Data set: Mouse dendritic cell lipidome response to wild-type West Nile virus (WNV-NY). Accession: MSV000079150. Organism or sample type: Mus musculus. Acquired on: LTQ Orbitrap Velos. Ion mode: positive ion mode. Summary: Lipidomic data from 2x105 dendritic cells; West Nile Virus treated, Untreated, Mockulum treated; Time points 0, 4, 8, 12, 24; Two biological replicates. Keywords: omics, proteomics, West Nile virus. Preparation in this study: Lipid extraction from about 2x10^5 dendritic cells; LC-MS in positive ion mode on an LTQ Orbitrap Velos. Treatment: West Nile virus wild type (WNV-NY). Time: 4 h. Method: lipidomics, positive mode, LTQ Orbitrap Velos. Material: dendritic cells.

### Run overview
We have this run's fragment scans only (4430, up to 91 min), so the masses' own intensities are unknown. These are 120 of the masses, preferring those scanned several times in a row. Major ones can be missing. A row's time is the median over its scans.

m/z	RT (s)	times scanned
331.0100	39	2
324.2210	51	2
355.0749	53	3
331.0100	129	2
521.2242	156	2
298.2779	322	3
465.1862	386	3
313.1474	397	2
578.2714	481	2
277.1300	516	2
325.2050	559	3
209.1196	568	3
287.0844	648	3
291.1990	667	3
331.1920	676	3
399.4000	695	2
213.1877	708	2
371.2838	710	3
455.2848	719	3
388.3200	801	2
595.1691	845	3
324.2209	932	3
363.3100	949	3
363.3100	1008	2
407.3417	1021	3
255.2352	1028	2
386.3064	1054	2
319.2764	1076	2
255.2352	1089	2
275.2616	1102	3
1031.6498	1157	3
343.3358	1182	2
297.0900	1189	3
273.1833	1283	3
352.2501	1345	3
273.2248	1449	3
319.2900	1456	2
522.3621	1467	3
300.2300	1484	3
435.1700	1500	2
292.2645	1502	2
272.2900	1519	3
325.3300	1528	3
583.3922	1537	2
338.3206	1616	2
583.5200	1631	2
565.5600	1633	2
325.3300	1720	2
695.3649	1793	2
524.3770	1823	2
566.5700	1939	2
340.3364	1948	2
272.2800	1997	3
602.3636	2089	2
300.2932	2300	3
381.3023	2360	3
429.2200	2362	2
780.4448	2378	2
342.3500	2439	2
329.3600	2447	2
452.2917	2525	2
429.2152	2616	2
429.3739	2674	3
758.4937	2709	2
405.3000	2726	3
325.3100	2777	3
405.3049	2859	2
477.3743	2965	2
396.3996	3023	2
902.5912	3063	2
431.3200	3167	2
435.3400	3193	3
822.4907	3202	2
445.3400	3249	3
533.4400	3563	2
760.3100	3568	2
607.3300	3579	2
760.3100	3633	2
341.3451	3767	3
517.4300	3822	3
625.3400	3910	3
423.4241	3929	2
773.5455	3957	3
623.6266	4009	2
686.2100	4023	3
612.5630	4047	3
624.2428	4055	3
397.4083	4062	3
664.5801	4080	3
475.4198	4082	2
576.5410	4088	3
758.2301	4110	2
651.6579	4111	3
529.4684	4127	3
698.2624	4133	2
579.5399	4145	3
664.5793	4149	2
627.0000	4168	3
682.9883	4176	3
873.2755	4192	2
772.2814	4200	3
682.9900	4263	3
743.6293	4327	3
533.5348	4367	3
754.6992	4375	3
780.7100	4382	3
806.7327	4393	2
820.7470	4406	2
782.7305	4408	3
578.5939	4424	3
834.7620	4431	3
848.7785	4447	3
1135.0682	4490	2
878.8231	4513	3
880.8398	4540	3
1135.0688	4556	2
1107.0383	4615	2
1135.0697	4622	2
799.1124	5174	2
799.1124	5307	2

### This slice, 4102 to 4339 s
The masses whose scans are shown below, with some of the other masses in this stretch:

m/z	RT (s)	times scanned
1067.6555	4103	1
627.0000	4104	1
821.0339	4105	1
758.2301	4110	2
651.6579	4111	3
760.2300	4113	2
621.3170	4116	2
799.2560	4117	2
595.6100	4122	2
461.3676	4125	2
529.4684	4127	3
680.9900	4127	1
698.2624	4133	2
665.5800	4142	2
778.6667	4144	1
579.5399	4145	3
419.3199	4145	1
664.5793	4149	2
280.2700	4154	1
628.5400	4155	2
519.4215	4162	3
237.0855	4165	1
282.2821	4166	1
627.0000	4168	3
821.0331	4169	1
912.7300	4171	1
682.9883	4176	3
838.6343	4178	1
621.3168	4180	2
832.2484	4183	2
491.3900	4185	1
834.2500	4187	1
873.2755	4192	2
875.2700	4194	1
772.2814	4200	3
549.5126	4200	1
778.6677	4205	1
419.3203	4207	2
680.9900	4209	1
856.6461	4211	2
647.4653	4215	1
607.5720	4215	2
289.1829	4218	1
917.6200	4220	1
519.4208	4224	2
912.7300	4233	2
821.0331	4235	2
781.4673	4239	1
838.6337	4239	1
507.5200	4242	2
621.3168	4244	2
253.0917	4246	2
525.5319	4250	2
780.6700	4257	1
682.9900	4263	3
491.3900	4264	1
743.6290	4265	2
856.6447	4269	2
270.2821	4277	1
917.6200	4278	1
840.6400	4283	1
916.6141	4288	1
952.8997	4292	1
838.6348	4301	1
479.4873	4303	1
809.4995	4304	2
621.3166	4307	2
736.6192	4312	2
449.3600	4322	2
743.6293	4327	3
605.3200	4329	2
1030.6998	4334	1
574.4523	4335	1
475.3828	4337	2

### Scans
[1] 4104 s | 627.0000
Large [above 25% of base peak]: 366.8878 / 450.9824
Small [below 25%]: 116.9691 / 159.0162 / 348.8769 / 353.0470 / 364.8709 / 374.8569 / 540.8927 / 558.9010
Likely inorganic or metal-containing ion. Confidence 0.80.

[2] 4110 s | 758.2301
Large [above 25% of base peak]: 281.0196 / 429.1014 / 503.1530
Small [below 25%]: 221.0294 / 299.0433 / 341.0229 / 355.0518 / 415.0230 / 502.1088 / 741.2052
Likely siloxane background ion. A better scan would help confirm this. Confidence 0.93.

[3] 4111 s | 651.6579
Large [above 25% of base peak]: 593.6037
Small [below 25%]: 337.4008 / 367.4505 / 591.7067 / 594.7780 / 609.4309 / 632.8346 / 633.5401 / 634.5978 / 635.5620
Likely inorganic or metal-containing ion. A better scan would help confirm this. Confidence 0.78.

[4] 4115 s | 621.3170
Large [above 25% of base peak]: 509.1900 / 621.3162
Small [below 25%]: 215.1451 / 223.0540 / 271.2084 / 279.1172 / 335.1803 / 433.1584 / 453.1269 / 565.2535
Ion C33H51O7P2+, likely [M+H]+ of C33H50O7P2; structure open. Confidence 0.96. Class: Benzene and substituted derivatives.

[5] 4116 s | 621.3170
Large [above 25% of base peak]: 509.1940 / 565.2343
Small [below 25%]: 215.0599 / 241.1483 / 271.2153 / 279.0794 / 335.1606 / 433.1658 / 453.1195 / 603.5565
Composition C33H51O7P2+; not identified further. A better scan would help confirm this. Some main peaks are unassigned, so the spectrum may be mixed.

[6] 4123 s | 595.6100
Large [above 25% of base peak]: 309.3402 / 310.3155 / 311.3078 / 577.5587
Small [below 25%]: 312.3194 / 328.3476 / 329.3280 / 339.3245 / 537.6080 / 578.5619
Ion formula probably C38H77N2O2+. What was isolated is the M+2 isotope of that ion.

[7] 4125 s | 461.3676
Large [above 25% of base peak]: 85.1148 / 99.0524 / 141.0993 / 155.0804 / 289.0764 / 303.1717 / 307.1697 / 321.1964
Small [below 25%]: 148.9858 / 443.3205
Ion formula probably C29H49O4+. A better scan would help confirm this. Some main peaks are unassigned, so the spectrum may be mixed.

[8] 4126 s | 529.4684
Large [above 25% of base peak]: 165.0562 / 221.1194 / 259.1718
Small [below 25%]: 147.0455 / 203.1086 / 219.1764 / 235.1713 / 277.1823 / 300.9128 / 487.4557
Tentatively CCCCCCCCCCCCCCCCCCOC(=O)C=Cc1cc(C(C)(C)C)c(O)c(C(C)(C)C)c1 or a related isomer (C35H60O3, [M+H]+). Confidence 0.70. Class: Fatty Acyls.

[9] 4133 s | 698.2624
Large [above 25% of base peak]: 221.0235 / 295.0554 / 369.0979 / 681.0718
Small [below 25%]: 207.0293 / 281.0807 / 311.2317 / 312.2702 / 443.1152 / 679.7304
Likely siloxane background ion. A better scan would help confirm this. Confidence 0.93.

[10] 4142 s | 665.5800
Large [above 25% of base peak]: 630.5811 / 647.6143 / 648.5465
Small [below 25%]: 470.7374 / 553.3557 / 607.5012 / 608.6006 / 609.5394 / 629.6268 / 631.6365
Likely inorganic or metal-containing ion. Confidence 0.65.

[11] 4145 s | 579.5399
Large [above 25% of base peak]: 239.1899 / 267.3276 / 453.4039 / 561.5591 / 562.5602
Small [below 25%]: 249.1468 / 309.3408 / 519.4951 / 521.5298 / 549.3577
Composition C37H71O4+; not identified further. A better scan would help confirm this.

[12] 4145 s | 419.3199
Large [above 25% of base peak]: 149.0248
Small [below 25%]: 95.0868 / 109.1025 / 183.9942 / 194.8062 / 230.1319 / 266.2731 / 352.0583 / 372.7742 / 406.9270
Fragment formulas: 149.0248 C8H5O3+, 109.1025 C8H13+, 95.0868 C7H11+. Ion C26H43O4+, likely [M+H]+ of C26H42O4; structure open. Confidence 0.70. Class: Benzene and substituted derivatives.
Chance of each structure for C26H42O4 [M+H]+: Diisononyl phthalate, CC(C)CCCCCCOC(=O)c1ccccc1C(=O)OCCCCCCC(C)C: 15% | Octyl decyl phthalate, CCCCCCCCCCOC(=O)c1ccccc1C(=O)OCCCCCCCC: 4% | 1-O-dodecyl 2-O-(4-methylpentyl) benzene-1,2-dicarboxylate, CCCCCCCCCCCCOC(=O)c1ccccc1C(=O)OCCCC(C)C: 3% | Dinonyl phthalate, CCCCCCCCCOC(=O)c1ccccc1C(=O)OCCCCCCCCC: 3% | something else: 75%

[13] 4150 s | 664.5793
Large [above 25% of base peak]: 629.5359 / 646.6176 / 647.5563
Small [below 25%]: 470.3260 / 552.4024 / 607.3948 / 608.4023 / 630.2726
Likely inorganic or metal-containing ion. A better scan would help confirm this. Confidence 0.78.

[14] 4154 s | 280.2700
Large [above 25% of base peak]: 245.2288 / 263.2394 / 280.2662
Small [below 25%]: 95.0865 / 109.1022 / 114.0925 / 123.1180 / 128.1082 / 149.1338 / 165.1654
Not annotated.

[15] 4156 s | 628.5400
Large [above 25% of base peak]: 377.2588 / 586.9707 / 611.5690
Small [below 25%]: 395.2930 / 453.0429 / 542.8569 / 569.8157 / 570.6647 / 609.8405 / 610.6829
Likely inorganic or metal-containing ion. A better scan would help confirm this. Confidence 0.78.

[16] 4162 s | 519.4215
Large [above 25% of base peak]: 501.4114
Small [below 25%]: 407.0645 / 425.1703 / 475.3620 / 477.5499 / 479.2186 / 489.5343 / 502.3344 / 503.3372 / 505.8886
Neutral losses: H2O to 501.4114. Candidate ion formulas, none certain: C31H55N2O4+ 0.54. Top candidate: [M+H]+ of C31H54N2O4.

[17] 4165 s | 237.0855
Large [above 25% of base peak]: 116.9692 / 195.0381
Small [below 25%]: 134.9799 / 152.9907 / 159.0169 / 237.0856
Reads as calcium adduct ion (CaC8H21O3S+). Confidence 0.93.

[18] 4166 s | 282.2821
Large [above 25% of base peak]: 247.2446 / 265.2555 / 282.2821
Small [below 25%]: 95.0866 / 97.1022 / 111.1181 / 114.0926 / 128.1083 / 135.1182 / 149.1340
Neutral losses: NH3 to 265.2555, H2O + NH3 to 247.2446. A weak lead: FA 18:1 amide, C18H35NO, [M+H]+. Confidence 0.53.

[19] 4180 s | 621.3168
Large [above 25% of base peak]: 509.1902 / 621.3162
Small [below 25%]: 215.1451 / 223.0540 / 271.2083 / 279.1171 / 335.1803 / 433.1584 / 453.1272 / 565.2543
Ion C33H51O7P2+, likely [M+H]+ of C33H50O7P2; structure open. Confidence 0.96. Class: Benzene and substituted derivatives.

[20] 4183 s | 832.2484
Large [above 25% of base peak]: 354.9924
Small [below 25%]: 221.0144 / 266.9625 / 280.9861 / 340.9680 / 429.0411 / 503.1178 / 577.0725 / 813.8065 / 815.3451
Likely siloxane background ion. A better scan would help confirm this. Confidence 0.93.

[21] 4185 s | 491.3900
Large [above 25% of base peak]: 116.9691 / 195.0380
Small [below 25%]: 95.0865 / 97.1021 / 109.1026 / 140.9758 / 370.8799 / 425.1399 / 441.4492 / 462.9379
By mass alone: 109.1026 C8H13+, 97.1021 C7H13+, 95.0865 C7H11+.

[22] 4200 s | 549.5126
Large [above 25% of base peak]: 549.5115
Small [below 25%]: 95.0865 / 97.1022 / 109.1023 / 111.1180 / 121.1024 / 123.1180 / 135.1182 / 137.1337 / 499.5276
By mass alone: 123.1180 C9H15+, 111.1180 C8H15+, 109.1023 C8H13+, 97.1022 C7H13+, 95.0865 C7H11+. Candidate ion formulas, none certain: C36H69OS+ 0.24.

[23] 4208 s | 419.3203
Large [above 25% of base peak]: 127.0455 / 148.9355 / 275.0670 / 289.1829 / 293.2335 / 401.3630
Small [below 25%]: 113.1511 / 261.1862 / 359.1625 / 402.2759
Ion formula probably C26H43O4+. A better scan would help confirm this. Some main peaks are unassigned, so the spectrum may be mixed.

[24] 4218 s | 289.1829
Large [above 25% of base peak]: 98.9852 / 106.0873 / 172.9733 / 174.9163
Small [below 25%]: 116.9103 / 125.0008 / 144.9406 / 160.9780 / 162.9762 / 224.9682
Unassigned.

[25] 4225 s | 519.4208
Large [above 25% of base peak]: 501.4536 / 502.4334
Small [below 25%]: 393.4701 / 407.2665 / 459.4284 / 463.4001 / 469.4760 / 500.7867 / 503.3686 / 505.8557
Ion formula probably C31H55N2O4+. A better scan would help confirm this.

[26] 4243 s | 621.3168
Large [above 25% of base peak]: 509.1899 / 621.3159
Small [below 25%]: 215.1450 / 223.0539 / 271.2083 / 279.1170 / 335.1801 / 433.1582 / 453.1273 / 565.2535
Ion C33H51O7P2+, likely [M+H]+ of C33H50O7P2; structure open. Confidence 0.96. Class: Benzene and substituted derivatives.

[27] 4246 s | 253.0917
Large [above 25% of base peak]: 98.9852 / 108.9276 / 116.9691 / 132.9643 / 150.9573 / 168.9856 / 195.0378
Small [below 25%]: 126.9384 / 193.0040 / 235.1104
Unknown.

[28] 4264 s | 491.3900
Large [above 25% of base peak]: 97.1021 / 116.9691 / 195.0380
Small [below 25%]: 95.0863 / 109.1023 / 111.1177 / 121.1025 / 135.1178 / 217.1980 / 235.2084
By mass alone: 121.1025 C9H13+, 111.1177 C8H15+, 109.1023 C8H13+, 97.1021 C7H13+, 95.0863 C7H11+.

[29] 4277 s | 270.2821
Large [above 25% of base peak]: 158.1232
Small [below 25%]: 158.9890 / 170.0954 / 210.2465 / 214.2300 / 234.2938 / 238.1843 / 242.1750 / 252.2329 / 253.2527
Ion formula probably C17H36NO+. Some main peaks are unassigned, so the spectrum may be mixed.

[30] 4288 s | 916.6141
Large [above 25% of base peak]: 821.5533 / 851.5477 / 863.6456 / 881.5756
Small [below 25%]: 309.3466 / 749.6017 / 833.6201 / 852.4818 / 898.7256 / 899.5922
Neutral losses: H2O + NH3 to 881.5756. Ion formula probably C54H82N3O9+.

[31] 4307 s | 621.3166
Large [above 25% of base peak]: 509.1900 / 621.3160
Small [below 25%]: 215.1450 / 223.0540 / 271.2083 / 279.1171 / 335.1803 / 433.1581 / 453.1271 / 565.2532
Ion C33H51O7P2+, likely [M+H]+ of C33H50O7P2; structure open. Confidence 0.96. Class: Benzene and substituted derivatives.

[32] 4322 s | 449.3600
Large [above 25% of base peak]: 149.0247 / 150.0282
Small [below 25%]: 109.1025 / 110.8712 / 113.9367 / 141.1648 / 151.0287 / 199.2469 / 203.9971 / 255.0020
By mass alone: 141.1648 C10H21+, 109.1025 C8H13+.

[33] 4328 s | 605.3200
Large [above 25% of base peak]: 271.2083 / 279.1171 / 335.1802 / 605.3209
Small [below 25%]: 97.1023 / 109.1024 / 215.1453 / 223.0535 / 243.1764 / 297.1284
[M+H]+ of C33H50O6P2. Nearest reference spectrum Bis (2,4-di-tert-butylphenyl) pentaerythritol diphosphite, CC(C)(C)c1ccc(OP2OCC3(CO2)COP(Oc2ccc(C(C)(C)C)cc2C(C)(C)C)OC3)c(C(C)(C)C)c1; the fit is partial, so an isomer is as likely.

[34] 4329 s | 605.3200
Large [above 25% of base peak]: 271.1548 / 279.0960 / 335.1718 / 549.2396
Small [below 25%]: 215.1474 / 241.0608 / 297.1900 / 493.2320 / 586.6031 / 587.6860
Composition C33H51O6P2+; not identified further. A better scan would help confirm this.

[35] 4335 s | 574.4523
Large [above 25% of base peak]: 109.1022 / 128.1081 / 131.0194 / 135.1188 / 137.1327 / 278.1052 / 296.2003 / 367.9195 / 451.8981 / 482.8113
Ion formula probably C35H60NO5+. Confidence 0.65.

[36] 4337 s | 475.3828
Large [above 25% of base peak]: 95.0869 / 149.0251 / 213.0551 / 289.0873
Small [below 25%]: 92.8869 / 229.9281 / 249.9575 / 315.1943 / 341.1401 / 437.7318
Ion formula probably C30H51O4+.

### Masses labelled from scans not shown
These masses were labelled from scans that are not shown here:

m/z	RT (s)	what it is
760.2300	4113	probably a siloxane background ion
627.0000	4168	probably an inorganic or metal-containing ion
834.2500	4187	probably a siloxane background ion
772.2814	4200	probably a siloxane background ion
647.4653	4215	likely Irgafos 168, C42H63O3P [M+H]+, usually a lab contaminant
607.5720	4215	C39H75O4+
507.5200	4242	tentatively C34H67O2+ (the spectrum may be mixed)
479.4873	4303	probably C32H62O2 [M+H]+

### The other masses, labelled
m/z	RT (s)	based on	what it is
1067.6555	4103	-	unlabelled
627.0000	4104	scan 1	probably an inorganic or metal-containing ion
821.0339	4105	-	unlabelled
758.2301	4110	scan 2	probably a siloxane background ion
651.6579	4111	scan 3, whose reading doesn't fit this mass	unlabelled
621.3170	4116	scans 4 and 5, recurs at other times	probably C33H50O7P2 [M+H]+ (perhaps background, or a peak's tail)
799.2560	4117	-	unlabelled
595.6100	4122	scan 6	perhaps an isotope peak of C38H77N2O2+
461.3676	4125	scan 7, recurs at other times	tentatively C29H49O4+ (the spectrum may be mixed) (perhaps background, or a peak's tail)
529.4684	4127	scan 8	tentatively CCCCCCCCCCCCCCCCCCOC(=O)C=Cc1cc(C(C)(C)C)c(O)c(C(C)(C)C)c1 or an isomer, C35H60O3 [M+H]+, usually a lab contaminant
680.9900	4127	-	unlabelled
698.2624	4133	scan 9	probably a siloxane background ion
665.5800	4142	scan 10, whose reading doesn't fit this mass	unlabelled
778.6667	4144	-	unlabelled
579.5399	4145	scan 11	probably C37H71O4+
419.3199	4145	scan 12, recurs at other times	probably C26H42O4 [M+H]+ (perhaps background, or a peak's tail)
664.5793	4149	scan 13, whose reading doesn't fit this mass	unlabelled
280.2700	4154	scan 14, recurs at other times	unlabelled (perhaps background, or a peak's tail)
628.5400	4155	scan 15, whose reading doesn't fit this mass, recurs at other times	unlabelled (perhaps background, or a peak's tail)
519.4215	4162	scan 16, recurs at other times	unlabelled (perhaps background, or a peak's tail)
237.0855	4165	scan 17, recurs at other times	probably a calcium adduct ion (perhaps background, or a peak's tail)
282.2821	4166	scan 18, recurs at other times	tentatively FA 18:1 amide, C18H35NO [M+H]+, usually a lab contaminant (perhaps background, or a peak's tail)
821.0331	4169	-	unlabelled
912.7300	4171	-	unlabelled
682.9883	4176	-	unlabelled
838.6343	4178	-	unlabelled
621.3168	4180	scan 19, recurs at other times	probably C33H50O7P2 [M+H]+ (perhaps background, or a peak's tail)
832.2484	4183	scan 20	probably a siloxane background ion
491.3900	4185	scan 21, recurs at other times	unlabelled (perhaps background, or a peak's tail)
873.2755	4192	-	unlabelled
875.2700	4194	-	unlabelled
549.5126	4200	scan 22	unlabelled
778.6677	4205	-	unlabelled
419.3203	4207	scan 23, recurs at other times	tentatively C26H43O4+ (the spectrum may be mixed) (perhaps background, or a peak's tail)
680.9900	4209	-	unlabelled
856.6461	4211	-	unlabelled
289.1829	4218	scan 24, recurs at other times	unlabelled (perhaps background, or a peak's tail)
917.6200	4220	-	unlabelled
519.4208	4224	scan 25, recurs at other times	tentatively C31H55N2O4+ (perhaps background, or a peak's tail)
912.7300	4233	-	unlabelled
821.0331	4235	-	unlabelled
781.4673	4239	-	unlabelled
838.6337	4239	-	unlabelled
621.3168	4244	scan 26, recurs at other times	probably C33H50O7P2 [M+H]+ (perhaps background, or a peak's tail)
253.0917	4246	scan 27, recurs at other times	unlabelled (perhaps background, or a peak's tail)
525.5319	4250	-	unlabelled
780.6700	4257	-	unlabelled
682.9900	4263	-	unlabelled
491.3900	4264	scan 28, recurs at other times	unlabelled (perhaps background, or a peak's tail)
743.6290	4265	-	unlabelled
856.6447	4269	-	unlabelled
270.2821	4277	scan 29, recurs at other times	tentatively C17H36NO+ (the spectrum may be mixed) (perhaps background, or a peak's tail)
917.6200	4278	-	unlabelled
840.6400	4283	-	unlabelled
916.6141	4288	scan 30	tentatively C54H82N3O9+
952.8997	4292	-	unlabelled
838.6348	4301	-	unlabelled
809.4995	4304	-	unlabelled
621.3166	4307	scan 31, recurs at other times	probably C33H50O7P2 [M+H]+ (perhaps background, or a peak's tail)
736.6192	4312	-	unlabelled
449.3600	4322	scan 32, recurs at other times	unlabelled (perhaps background, or a peak's tail)
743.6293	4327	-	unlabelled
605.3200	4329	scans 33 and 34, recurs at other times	tentatively Bis (2,4-di-tert-butylphenyl) pentaerythritol diphosphite or an isomer, C33H50O6P2 [M+H]+, usually a lab contaminant (perhaps background, or a peak's tail)
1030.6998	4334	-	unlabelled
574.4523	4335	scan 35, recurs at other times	tentatively C35H60NO5+ (perhaps background, or a peak's tail)
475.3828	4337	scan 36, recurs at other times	tentatively C30H51O4+ (perhaps background, or a peak's tail)